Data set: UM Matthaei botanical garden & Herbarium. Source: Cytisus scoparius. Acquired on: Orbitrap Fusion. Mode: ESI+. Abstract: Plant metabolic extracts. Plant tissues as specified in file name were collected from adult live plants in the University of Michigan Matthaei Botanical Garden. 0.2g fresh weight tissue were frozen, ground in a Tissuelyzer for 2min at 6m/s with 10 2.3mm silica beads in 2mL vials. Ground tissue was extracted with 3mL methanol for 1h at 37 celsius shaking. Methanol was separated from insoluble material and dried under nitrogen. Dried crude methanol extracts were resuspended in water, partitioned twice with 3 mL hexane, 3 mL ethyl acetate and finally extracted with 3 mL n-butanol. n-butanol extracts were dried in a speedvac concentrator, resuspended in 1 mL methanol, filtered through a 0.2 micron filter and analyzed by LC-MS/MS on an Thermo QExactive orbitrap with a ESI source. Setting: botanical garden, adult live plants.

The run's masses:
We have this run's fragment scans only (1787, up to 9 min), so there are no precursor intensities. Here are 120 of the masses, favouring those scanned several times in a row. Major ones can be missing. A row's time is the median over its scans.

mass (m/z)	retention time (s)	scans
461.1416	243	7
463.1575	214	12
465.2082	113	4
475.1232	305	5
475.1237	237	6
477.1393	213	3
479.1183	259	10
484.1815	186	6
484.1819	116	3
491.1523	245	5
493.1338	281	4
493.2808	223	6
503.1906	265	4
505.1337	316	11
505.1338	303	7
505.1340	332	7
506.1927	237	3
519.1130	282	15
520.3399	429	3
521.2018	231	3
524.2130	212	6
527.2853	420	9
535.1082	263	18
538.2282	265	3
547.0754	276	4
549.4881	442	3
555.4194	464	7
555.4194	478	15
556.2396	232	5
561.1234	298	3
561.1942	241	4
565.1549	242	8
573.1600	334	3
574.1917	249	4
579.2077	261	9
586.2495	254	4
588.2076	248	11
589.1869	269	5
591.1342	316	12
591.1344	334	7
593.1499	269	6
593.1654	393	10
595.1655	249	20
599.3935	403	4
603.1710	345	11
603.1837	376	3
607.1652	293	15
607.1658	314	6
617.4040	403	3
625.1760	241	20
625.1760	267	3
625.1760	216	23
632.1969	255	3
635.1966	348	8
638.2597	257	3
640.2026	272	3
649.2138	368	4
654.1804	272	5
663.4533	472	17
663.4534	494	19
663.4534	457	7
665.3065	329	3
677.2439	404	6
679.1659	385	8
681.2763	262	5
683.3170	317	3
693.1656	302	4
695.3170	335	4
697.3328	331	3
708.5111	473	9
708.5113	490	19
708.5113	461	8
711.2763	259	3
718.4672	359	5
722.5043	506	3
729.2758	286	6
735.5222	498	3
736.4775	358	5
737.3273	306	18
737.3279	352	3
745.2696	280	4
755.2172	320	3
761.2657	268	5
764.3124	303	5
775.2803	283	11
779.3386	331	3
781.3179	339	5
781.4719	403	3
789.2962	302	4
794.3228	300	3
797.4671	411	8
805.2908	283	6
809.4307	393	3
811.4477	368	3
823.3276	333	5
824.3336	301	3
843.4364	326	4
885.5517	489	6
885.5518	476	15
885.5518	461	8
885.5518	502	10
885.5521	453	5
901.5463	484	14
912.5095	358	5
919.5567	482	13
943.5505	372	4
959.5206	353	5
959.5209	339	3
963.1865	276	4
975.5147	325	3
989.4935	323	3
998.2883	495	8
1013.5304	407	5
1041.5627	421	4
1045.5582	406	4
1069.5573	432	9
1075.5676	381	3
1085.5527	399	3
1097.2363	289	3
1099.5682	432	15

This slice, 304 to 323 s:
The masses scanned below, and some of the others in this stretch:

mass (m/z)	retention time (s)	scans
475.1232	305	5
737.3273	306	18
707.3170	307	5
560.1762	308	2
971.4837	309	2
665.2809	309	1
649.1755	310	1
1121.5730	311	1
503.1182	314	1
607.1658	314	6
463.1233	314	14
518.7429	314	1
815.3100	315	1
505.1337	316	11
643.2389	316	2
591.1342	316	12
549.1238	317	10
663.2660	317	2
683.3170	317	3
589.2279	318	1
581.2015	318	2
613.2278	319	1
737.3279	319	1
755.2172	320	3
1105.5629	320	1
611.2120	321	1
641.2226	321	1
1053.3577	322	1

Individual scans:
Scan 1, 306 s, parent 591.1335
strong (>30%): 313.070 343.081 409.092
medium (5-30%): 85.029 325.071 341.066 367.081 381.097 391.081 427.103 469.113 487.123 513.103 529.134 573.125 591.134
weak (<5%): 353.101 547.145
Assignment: The ion is C27H27O15+. (p = 0.99).
Annotated peaks: 85.029 C4H5O2+; 313.070 C17H13O6+; 325.071 C18H13O6+; 341.066 C18H13O7+; 343.081 C18H15O7+; 353.101 C20H17O6+; 367.081 C20H15O7+; 381.097 C21H17O7+; 391.081 C22H15O7+; 409.092 C22H17O8+; 427.103 C22H19O9+; 469.113 C24H21O10+; 487.123 C24H23O11+; 513.103 C25H21O12+ (loss of C2H6O3); 529.134 C26H25O12+ (loss of CH2O3); 547.145 C26H27O13+ (loss of CO2); 573.125 C27H25O14+ (loss of H2O); 591.134 C27H27O15+ (precursor)

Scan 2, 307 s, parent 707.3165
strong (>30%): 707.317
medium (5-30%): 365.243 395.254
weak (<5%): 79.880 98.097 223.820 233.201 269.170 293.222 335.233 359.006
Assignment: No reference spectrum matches. Tentative formulas, best first: C38H47N2O11+ 0.17. Fragments with one fitting formula: 98.097 C6H12N+.

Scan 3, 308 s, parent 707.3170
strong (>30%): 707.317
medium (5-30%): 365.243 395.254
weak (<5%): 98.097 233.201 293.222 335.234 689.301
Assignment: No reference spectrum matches. Tentative formulas, best first: C38H47N2O11+ 0.21. Fragments with one fitting formula: 98.097 C6H12N+.

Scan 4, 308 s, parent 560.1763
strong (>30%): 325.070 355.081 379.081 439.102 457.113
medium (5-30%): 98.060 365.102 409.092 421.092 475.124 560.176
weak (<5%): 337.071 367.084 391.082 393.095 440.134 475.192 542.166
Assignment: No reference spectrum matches. No confident formula. Fragments with one fitting formula: 98.060 C5H8NO+.

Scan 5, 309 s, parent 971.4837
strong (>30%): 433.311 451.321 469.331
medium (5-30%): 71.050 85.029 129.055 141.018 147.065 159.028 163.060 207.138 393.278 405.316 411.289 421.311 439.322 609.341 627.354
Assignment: Tentatively CC1OC(OC2C(OC3C(OC4CCC5(C)C(CCC6(C)C5CC=C5C7CC(C)(C(=O)O)CC(=O)C7(C)CCC56C)C4(C)CO)OC(C(=O)O)C(O)C3O)OC(CO)C(O)C2O)C(O)C(O)C1O or a related isomer (C48H74O20, [M+H]+). (p = 0.50).
Annotated peaks: 71.050 C4H7O+; 85.029 C4H5O2+; 129.055 C6H9O3+; 141.018 C6H5O4+; 147.065 C6H11O4+; 159.028 C6H7O5+; 163.060 C6H11O5+; 207.138 C13H19O2+; 393.278 C27H37O2+; 405.316 C29H41O+; 411.289 C27H39O3+; 421.311 C29H41O2+; 433.311 C30H41O2+; 439.322 C29H43O3+; 451.321 C30H43O3+; 469.331 C30H45O4+; 609.341 C36H49O8+; 627.354 C36H51O9+

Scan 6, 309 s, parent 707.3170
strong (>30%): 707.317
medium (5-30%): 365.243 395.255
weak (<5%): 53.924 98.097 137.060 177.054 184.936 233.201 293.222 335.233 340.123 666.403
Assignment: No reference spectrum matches. Tentative formulas, best first: C38H47N2O11+ 0.20. Fragments with one fitting formula: 98.097 C6H12N+.

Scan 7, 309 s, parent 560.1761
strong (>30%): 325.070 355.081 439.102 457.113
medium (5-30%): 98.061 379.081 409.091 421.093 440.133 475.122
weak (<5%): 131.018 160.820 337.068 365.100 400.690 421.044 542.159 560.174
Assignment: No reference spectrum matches. Tentative formulas, best first: C25H31NNaO12+ 0.17. Fragments with one fitting formula: 98.061 C5H8NO+.

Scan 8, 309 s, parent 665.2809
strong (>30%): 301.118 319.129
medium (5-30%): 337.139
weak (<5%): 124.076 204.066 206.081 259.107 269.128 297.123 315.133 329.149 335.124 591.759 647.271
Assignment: Ion formula probably C31H46NaO14+. This scan alone may not settle the call.

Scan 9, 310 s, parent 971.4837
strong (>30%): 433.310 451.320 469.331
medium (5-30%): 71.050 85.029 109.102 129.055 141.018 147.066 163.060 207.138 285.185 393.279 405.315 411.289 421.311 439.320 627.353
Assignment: Tentatively CC1OC(OC2C(OC3C(OC4CCC5(C)C(CCC6(C)C5CC=C5C7CC(C)(C(=O)O)CC(=O)C7(C)CCC56C)C4(C)CO)OC(C(=O)O)C(O)C3O)OC(CO)C(O)C2O)C(O)C(O)C1O or a related isomer (C48H74O20, [M+H]+). (p = 0.50).
Annotated peaks: 71.050 C4H7O+; 85.029 C4H5O2+; 109.102 C8H13+; 129.055 C6H9O3+; 141.018 C6H5O4+; 147.066 C6H11O4+; 163.060 C6H11O5+; 207.138 C13H19O2+; 285.185 C19H25O2+; 393.279 C27H37O2+; 405.315 C29H41O+; 411.289 C27H39O3+; 421.311 C29H41O2+; 433.310 C30H41O2+; 439.320 C29H43O3+; 451.320 C30H43O3+; 469.331 C30H45O4+; 627.353 C36H51O9+

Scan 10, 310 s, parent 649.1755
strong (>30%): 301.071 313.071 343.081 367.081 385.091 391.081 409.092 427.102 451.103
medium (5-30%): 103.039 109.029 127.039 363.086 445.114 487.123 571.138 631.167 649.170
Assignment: Ion formula probably C30H33O16+. (p = 0.84).
Annotated peaks: 103.039 C4H7O3+; 109.029 C6H5O2+; 127.039 C6H7O3+; 301.071 C16H13O6+; 313.071 C17H13O6+; 343.081 C18H15O7+; 363.086 C21H15O6+; 367.081 C20H15O7+; 385.091 C20H17O8+; 391.081 C22H15O7+; 409.092 C22H17O8+; 427.102 C22H19O9+; 445.114 C22H21O10+; 451.103 C24H19O9+; 487.123 C24H23O11+; 631.167 C30H31O15+ (loss of H2O); 649.170 C30H33O16+ (precursor)

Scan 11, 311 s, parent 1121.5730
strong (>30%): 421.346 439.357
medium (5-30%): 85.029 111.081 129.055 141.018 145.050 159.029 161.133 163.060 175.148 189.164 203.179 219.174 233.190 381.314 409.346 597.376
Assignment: Tentatively CC1OC(OC2C(OC3C(OC4CCC5(C)C(CCC6(C)C5CC=C5C7CC(C)(C)C(O)C(OC8OC(CO)C(O)C(O)C8O)C7(C)CCC56C)C4(C)CO)OC(C(=O)O)C(O)C3O)OC(CO)C(O)C2O)C(O)C(O)C1O or a related isomer (C54H88O24, [M+H]+). (p = 0.52).
Annotated peaks: 85.029 C4H5O2+; 111.081 C7H11O+; 129.055 C6H9O3+; 141.018 C6H5O4+; 145.050 C6H9O4+; 159.029 C6H7O5+; 161.133 C12H17+; 163.060 C6H11O5+; 175.148 C13H19+; 189.164 C14H21+; 203.179 C15H23+; 219.174 C15H23O+; 233.190 C16H25O+; 381.314 C27H41O+; 409.346 C29H45O+; 421.346 C30H45O+; 439.357 C30H47O2+

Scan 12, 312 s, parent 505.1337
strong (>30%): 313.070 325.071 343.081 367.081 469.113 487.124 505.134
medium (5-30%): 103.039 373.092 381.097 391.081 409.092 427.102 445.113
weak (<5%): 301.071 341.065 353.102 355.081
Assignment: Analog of Swertiajaponin (COc1cc2oc(-c3ccc(O)c(O)c3)cc(=O)c2c(O)c1C1OC(CO)C(O)C(O)C1O); mass difference +42.0106, +C2H2O. Likely C24H24O12, observed as [M+H]+. The scaffold is a hypothesis.
Annotated peaks: 301.071 C16H13O6+; 313.070 C17H13O6+; 325.071 C18H13O6+; 341.065 C18H13O7+; 343.081 C18H15O7+; 353.102 C20H17O6+; 355.081 C19H15O7+; 367.081 C20H15O7+; 381.097 C21H17O7+; 391.081 C22H15O7+; 409.092 C22H17O8+; 427.102 C22H19O9+ (loss of C2H6O3); 445.113 C22H21O10+ (loss of C2H4O2); 469.113 C24H21O10+ (loss of 2 H2O); 487.124 C24H23O11+ (loss of H2O); 505.134 C24H25O12+ (precursor)

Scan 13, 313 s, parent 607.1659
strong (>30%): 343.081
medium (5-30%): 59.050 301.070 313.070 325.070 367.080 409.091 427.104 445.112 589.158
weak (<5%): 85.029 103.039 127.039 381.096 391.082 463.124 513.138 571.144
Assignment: Likely formula C28H30O15 ([M+H]+, ion C28H31O15+). (p = 0.99). Class: Flavonoids.
Annotated peaks: 59.050 C3H7O+; 301.070 C16H13O6+; 313.070 C17H13O6+; 325.070 C18H13O6+; 343.081 C18H15O7+; 367.080 C20H15O7+; 409.091 C22H17O8+; 427.104 C22H19O9+; 445.112 C22H21O10+; 571.144 C28H27O13+ (loss of 2 H2O)

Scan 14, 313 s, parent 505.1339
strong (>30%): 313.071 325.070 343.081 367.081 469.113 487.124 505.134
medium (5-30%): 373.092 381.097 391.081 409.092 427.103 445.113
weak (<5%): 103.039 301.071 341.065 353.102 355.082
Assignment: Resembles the [M+H]+ spectrum of Swertiajaponin (COc1cc2oc(-c3ccc(O)c(O)c3)cc(=O)c2c(O)c1C1OC(CO)C(O)C(O)C1O, m/z 463.1235); the precursor differs by +C2H2O. Ion C24H25O12+, neutral C24H24O12. The formula is firmer than the structure.
Annotated peaks: 301.071 C16H13O6+; 313.071 C17H13O6+; 325.070 C18H13O6+; 341.065 C18H13O7+; 343.081 C18H15O7+; 353.102 C20H17O6+; 355.082 C19H15O7+; 367.081 C20H15O7+; 381.097 C21H17O7+; 391.081 C22H15O7+; 409.092 C22H17O8+; 427.103 C22H19O9+ (loss of C2H6O3); 445.113 C22H21O10+ (loss of C2H4O2); 469.113 C24H21O10+ (loss of 2 H2O); 487.124 C24H23O11+ (loss of H2O); 505.134 C24H25O12+ (precursor)

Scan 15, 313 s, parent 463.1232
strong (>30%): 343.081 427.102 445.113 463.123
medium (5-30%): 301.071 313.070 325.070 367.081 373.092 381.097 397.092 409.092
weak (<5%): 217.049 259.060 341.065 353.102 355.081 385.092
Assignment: The ion is C22H23O11+. (p = 1.00). Class: Flavonoids.
Annotated peaks: 301.071 C16H13O6+; 313.070 C17H13O6+; 325.070 C18H13O6+; 343.081 C18H15O7+; 353.102 C20H17O6+; 367.081 C20H15O7+; 373.092 C19H17O8+ (loss of C3H6O3); 381.097 C21H17O7+; 397.092 C21H17O8+; 409.092 C22H17O8+ (loss of 3 H2O); 427.102 C22H19O9+ (loss of 2 H2O); 445.113 C22H21O10+ (loss of H2O); 463.123 C22H23O11+ (precursor)

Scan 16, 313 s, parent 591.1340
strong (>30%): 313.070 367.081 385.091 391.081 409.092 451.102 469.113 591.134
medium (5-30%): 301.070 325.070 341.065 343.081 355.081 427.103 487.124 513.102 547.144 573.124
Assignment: Likely formula C27H26O15 ([M+H]+, ion C27H27O15+). (p = 0.99).
Annotated peaks: 301.070 C16H13O6+; 313.070 C17H13O6+; 325.070 C18H13O6+; 341.065 C18H13O7+; 343.081 C18H15O7+; 355.081 C19H15O7+; 367.081 C20H15O7+; 385.091 C20H17O8+; 391.081 C22H15O7+; 409.092 C22H17O8+; 427.103 C22H19O9+; 451.102 C24H19O9+; 469.113 C24H21O10+; 487.124 C24H23O11+; 513.102 C25H21O12+ (loss of C2H6O3); 547.144 C26H27O13+ (loss of CO2); 573.124 C27H25O14+ (loss of H2O); 591.134 C27H27O15+ (precursor)

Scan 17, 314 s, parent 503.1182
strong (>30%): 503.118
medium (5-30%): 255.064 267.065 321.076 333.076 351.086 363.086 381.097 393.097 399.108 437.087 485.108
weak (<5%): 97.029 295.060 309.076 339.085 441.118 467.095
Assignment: The ion is C24H23O12+. (p = 0.98).
Annotated peaks: 97.029 C5H5O2+; 255.064 C15H11O4+; 267.065 C16H11O4+; 295.060 C17H11O5+; 309.076 C18H13O5+; 321.076 C19H13O5+; 333.076 C20H13O5+; 339.085 C19H15O6+; 351.086 C20H15O6+; 363.086 C21H15O6+; 381.097 C21H17O7+; 393.097 C22H17O7+; 399.108 C21H19O8+; 437.087 C23H17O9+; 441.118 C23H21O9+ (loss of CH2O3); 467.095 C24H19O10+ (loss of 2 H2O); 485.108 C24H21O11+ (loss of H2O); 503.118 C24H23O12+ (precursor)

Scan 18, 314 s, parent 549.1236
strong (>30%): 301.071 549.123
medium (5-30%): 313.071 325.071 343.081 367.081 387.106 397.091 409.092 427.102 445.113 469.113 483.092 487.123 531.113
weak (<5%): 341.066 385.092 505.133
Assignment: Likely formula C25H24O14 ([M+H]+, ion C25H25O14+). (p = 0.98).
Annotated peaks: 301.071 C16H13O6+; 313.071 C17H13O6+; 325.071 C18H13O6+; 341.066 C18H13O7+; 343.081 C18H15O7+; 367.081 C20H15O7+; 385.092 C20H17O8+; 387.106 C20H19O8+; 397.091 C21H17O8+; 409.092 C22H17O8+; 427.102 C22H19O9+; 445.113 C22H21O10+; 469.113 C24H21O10+ (loss of CH4O4); 483.092 C24H19O11+; 487.123 C24H23O11+ (loss of CH2O3); 531.113 C25H23O13+ (loss of H2O); 549.123 C25H25O14+ (precursor)

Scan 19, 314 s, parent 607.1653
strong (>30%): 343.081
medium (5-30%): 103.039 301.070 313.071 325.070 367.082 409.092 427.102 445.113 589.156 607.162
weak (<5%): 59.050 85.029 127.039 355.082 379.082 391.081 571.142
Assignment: Likely formula C28H30O15 ([M+H]+, ion C28H31O15+). (p = 0.99).
Annotated peaks: 103.039 C4H7O3+; 127.039 C6H7O3+; 301.070 C16H13O6+; 313.071 C17H13O6+; 325.070 C18H13O6+; 343.081 C18H15O7+; 367.082 C20H15O7+; 409.092 C22H17O8+; 427.102 C22H19O9+; 445.113 C22H21O10+; 589.156 C28H29O14+ (loss of H2O); 607.162 C28H31O15+ (precursor)

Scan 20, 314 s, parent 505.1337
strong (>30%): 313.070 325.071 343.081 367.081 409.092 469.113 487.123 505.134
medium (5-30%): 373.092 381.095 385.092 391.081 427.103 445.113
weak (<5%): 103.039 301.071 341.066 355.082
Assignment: Level 3: related to the [M+H]+ ion of Swertiajaponin, COc1cc2oc(-c3ccc(O)c(O)c3)cc(=O)c2c(O)c1C1OC(CO)C(O)C(O)C1O, with +C2H2O (+42.0106 Da). Likely C24H24O12, observed as [M+H]+. The formula is firmer than the structure.
Annotated peaks: 301.071 C16H13O6+; 313.070 C17H13O6+; 325.071 C18H13O6+; 341.066 C18H13O7+; 343.081 C18H15O7+; 355.082 C19H15O7+; 367.081 C20H15O7+; 381.095 C21H17O7+; 385.092 C20H17O8+; 391.081 C22H15O7+; 409.092 C22H17O8+; 427.103 C22H19O9+ (loss of C2H6O3); 445.113 C22H21O10+ (loss of C2H4O2); 469.113 C24H21O10+ (loss of 2 H2O); 487.123 C24H23O11+ (loss of H2O); 505.134 C24H25O12+ (precursor)

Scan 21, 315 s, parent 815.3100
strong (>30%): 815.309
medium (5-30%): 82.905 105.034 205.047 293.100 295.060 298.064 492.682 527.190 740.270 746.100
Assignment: Ion formula probably C39H52NaO17+. This scan alone may not settle the call. (p = 0.73).
Annotated peaks: 105.034 C7H5O+; 205.047 C9H10NaO4+; 293.100 C13H18NaO6+; 295.060 C17H11O5+; 815.309 C39H52NaO17+ (precursor)

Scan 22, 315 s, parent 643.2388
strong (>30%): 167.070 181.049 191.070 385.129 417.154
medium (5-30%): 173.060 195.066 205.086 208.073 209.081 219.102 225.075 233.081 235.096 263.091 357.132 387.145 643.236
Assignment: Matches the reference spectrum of HDPP-syringaresinol. Formula C33H38O13, ion [M+H]+, structure COc1cc(C(=O)C(CO)Oc2c(OC)cc(C3OCC4C(c5cc(OC)c(O)c(OC)c5)OCC34)cc2OC)cc(OC)c1O.
Annotated peaks: 167.070 C9H11O3+; 173.060 C11H9O2+; 181.049 C9H9O4+ (piece *C(=O)c1cc(OC)c(O)c(OC)c1); 191.070 C11H11O3+; 195.066 C10H11O4+; 205.086 C12H13O3+; 209.081 C11H13O4+; 219.102 C13H15O3+; 225.075 C11H13O5+ (piece *C(CO)C(=O)c1cc(OC)c(O)c(OC)c1); 233.081 C13H13O4+; 235.096 C13H15O4+; 263.091 C14H15O5+; 357.132 C20H21O6+; 385.129 C21H21O7+; 417.154 C22H25O8+; 643.236 C33H39O13+ (precursor)

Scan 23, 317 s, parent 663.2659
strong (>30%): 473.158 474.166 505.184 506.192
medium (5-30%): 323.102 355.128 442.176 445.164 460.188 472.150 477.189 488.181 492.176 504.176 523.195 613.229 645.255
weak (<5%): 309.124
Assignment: Ion formula probably C34H39N4O10+. (p = 0.50).
Annotated peaks: 309.124 C18H17N2O3+; 323.102 C18H15N2O4+; 355.128 C19H19N2O5+; 442.176 C26H24N3O4+; 445.164 C27H25O6+; 472.150 C26H22N3O6+; 474.166 C26H24N3O6+; 488.181 C27H26N3O6+; 492.176 C26H26N3O7+; 504.176 C27H26N3O7+; 506.192 C27H28N3O7+; 523.195 C29H31O9+; 613.229 C33H33N4O8+; 645.255 C34H37N4O9+ (loss of H2O)

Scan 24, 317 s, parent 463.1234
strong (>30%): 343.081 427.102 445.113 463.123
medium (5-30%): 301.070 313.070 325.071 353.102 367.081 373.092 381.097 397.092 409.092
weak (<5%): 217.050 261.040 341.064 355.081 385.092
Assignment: The ion is C22H23O11+. (p = 1.00). Class: Flavonoids.
Annotated peaks: 301.070 C16H13O6+; 313.070 C17H13O6+; 325.071 C18H13O6+; 343.081 C18H15O7+; 353.102 C20H17O6+; 367.081 C20H15O7+; 373.092 C19H17O8+ (loss of C3H6O3); 381.097 C21H17O7+; 385.092 C20H17O8+ (loss of C2H6O3); 397.092 C21H17O8+; 409.092 C22H17O8+ (loss of 3 H2O); 427.102 C22H19O9+ (loss of 2 H2O); 445.113 C22H21O10+ (loss of H2O); 463.123 C22H23O11+ (precursor)

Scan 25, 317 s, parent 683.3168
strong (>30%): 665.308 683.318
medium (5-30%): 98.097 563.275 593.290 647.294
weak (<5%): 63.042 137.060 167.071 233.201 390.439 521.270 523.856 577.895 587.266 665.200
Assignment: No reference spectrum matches. Tentative formulas, best first: C37H46ClF2N4O4+ 0.50. Mass differences fit H2O to 665.308, 2 H2O to 647.294. Fragments with one fitting formula: 167.071 C9H11O3+, 98.097 C6H12N+.

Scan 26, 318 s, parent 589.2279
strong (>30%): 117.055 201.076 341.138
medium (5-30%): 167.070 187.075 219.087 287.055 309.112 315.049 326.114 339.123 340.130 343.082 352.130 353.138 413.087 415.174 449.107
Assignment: Ion formula probably C30H37O12+. (p = 0.77).
Annotated peaks: 117.055 C5H9O3+; 167.070 C9H11O3+; 187.075 C12H11O2+; 201.076 C9H13O5+; 219.087 C9H15O6+; 287.055 C15H11O6+; 309.112 C19H17O4+; 315.049 C16H11O7+; 326.114 C19H18O5+•; 339.123 C20H19O5+; 340.130 C20H20O5+•; 341.138 C20H21O5+; 343.082 C18H15O7+; 352.130 C21H20O5+•; 353.138 C21H21O5+; 413.087 C21H17O9+; 415.174 C23H27O7+; 449.107 C21H21O11+

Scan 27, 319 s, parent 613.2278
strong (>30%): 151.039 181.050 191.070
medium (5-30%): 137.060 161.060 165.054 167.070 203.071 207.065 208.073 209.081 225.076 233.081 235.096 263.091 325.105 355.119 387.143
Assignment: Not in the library, but it fragments like HDPP-syringaresinol (COc1cc(C(=O)C(CO)Oc2c(OC)cc(C3OCC4C(c5cc(OC)c(O)c(OC)c5)OCC34)cc2OC)cc(OC)c1O) offset by -30.0106 = -CH2O. Formula C32H36O12, [M+H]+. Treat the relationship as a lead only.
Annotated peaks: 137.060 C8H9O2+; 151.039 C8H7O3+; 161.060 C10H9O2+; 165.054 C9H9O3+; 167.070 C9H11O3+; 181.050 C9H9O4+; 191.070 C11H11O3+; 203.071 C12H11O3+; 207.065 C11H11O4+; 209.081 C11H13O4+; 225.076 C11H13O5+; 233.081 C13H13O4+; 235.096 C13H15O4+; 263.091 C14H15O5+; 355.119 C20H19O6+; 387.143 C21H23O7+

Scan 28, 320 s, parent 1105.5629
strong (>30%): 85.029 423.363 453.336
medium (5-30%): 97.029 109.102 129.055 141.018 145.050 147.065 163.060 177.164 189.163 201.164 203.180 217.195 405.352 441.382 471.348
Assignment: Ion formula probably C54H87O23+. The selected precursor is its M+2 isotope peak. (p = 0.82)

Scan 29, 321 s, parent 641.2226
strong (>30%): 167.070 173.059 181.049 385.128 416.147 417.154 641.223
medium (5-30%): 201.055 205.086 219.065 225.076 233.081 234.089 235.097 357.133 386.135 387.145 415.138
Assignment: Ion formula probably C33H37O13+. (p = 0.53).
Annotated peaks: 167.070 C9H11O3+; 173.059 C11H9O2+; 181.049 C9H9O4+; 201.055 C12H9O3+; 205.086 C12H13O3+; 219.065 C12H11O4+; 225.076 C11H13O5+; 233.081 C13H13O4+; 234.089 C13H14O4+•; 235.097 C13H15O4+; 357.133 C20H21O6+; 385.128 C21H21O7+; 387.145 C21H23O7+; 415.138 C22H23O8+; 416.147 C22H24O8+•; 417.154 C22H25O8+; 641.223 C33H37O13+ (precursor)

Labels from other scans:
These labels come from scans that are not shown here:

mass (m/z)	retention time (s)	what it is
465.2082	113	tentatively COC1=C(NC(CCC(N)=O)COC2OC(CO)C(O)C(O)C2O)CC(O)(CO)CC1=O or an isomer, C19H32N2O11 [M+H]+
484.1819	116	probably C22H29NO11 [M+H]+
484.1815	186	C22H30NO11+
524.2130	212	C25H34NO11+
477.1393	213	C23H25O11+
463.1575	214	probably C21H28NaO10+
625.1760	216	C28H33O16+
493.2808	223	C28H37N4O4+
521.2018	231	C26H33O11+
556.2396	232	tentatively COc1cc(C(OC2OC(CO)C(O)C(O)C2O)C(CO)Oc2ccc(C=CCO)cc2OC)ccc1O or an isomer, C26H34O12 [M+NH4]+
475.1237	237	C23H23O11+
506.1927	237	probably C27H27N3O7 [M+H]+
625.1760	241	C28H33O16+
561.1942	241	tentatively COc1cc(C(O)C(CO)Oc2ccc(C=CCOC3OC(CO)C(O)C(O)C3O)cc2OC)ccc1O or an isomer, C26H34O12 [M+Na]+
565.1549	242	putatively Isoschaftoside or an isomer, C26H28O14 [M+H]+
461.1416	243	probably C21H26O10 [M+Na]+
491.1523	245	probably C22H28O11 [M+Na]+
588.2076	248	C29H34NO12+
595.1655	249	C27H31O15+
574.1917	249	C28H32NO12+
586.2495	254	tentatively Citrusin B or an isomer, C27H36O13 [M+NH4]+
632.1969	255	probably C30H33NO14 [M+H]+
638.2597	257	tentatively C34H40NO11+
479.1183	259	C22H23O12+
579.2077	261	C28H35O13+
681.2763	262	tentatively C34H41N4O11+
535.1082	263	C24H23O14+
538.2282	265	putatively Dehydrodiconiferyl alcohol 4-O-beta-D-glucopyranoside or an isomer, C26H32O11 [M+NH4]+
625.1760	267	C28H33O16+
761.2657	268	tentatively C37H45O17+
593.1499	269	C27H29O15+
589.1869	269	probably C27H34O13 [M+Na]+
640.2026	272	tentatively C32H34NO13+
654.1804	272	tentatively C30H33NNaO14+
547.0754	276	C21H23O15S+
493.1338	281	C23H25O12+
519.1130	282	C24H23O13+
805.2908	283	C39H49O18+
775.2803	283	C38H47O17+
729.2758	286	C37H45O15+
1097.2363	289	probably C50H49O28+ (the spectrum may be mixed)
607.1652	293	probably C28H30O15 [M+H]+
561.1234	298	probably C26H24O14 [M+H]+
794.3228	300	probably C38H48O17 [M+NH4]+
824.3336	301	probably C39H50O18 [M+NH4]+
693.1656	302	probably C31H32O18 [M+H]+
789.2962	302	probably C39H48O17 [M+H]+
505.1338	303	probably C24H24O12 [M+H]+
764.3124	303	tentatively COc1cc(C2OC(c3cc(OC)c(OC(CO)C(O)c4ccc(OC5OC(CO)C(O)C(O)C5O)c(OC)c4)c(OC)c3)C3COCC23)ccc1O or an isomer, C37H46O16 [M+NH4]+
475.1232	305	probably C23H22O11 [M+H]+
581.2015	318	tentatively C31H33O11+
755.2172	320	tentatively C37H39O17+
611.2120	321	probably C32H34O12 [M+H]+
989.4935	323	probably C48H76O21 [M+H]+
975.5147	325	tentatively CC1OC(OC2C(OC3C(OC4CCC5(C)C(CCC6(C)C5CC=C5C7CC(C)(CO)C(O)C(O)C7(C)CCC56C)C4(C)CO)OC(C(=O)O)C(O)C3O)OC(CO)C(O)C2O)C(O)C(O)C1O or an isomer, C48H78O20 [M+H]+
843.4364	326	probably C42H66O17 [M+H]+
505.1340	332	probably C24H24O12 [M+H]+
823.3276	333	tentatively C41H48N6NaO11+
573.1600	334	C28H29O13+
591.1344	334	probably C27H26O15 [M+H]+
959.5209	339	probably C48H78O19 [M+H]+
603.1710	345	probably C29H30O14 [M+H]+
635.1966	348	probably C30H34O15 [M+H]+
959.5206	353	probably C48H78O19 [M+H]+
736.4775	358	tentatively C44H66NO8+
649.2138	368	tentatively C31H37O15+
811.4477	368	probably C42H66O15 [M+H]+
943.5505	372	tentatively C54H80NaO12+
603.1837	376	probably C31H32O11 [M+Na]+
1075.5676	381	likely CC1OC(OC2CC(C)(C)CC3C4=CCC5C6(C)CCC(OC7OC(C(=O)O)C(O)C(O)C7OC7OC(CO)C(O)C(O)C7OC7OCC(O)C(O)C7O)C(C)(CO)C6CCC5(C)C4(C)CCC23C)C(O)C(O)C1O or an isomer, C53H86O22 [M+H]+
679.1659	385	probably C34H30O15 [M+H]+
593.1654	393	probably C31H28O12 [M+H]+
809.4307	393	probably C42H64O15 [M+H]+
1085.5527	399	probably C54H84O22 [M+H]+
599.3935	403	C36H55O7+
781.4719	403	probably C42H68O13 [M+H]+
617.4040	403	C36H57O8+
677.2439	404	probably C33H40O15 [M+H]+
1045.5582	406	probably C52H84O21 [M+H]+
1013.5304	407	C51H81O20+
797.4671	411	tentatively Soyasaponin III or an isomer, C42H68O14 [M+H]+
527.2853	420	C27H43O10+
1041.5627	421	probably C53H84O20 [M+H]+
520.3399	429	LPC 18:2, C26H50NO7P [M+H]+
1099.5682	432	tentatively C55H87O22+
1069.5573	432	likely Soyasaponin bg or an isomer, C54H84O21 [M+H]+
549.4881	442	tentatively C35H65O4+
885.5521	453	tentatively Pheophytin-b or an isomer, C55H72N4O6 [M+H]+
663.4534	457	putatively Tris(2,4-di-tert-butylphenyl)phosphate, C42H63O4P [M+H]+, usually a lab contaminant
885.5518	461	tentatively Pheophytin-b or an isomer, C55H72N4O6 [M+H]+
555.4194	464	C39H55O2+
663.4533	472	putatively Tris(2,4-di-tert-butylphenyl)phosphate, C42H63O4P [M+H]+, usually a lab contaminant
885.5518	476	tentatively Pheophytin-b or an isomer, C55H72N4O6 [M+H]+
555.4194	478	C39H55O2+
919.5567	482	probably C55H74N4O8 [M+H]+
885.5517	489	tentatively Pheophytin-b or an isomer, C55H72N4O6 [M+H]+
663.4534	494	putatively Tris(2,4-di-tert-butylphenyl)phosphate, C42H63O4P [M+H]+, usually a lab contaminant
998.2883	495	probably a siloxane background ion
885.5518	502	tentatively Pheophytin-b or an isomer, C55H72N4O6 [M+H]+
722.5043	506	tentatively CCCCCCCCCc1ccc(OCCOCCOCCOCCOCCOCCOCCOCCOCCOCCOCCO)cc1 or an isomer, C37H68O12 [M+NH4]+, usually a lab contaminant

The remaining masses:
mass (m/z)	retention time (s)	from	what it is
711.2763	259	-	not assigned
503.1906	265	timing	probably [M+H-H2O]+ of the molecule that gives 538.2282 (C26H32O11)
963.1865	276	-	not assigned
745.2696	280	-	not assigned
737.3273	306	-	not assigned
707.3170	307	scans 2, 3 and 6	not assigned
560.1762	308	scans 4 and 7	not assigned
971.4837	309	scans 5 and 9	tentatively CC1OC(OC2C(OC3C(OC4CCC5(C)C(CCC6(C)C5CC=C5C7CC(C)(C(=O)O)CC(=O)C7(C)CCC56C)C4(C)CO)OC(C(=O)O)C(O)C3O)OC(CO)C(O)C2O)C(O)C(O)C1O or an isomer, C48H74O20 [M+H]+
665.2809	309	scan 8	tentatively C31H46NaO14+
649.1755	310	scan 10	tentatively C30H33O16+
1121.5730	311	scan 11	tentatively CC1OC(OC2C(OC3C(OC4CCC5(C)C(CCC6(C)C5CC=C5C7CC(C)(C)C(O)C(OC8OC(CO)C(O)C(O)C8O)C7(C)CCC56C)C4(C)CO)OC(C(=O)O)C(O)C3O)OC(CO)C(O)C2O)C(O)C(O)C1O or an isomer, C54H88O24 [M+H]+
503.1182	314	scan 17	C24H23O12+
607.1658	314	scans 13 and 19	probably C28H30O15 [M+H]+
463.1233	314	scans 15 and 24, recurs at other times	C22H23O11+ (perhaps background, or a peak's tail)
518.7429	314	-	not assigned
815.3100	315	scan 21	tentatively C39H52NaO17+
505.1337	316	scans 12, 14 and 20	probably C24H24O12 [M+H]+
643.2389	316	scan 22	putatively HDPP-syringaresinol, C33H38O13 [M+H]+
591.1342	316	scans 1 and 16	probably C27H26O15 [M+H]+
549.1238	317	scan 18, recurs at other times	probably C25H24O14 [M+H]+ (perhaps background, or a peak's tail)
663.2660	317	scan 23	tentatively C34H39N4O10+
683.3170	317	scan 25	not assigned
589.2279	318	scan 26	tentatively C30H37O12+
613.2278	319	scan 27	probably C32H36O12 [M+H]+
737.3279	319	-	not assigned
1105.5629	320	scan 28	perhaps an isotope peak of C54H87O23+
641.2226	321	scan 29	tentatively C33H37O13+
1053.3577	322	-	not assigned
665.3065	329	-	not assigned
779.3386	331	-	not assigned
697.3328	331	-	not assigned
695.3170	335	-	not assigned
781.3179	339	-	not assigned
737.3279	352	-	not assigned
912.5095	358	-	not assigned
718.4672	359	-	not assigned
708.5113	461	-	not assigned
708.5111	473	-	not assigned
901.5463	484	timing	probably [M+H-H2O]+ of the molecule that gives 919.5567 (C55H74N4O8)
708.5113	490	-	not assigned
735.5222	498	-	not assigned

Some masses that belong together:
- At 265 s, 2 masses probably come from one molecule, putatively Dehydrodiconiferyl alcohol 4-O-beta-D-glucopyranoside or an isomer (C26H32O11): 538.2282 [M+NH4]+ and 503.1906 [M+H-H2O]+.
- At 482 s, 2 masses probably come from one molecule, C55H74N4O8: 919.5567 [M+H]+ and 901.5463 [M+H-H2O]+.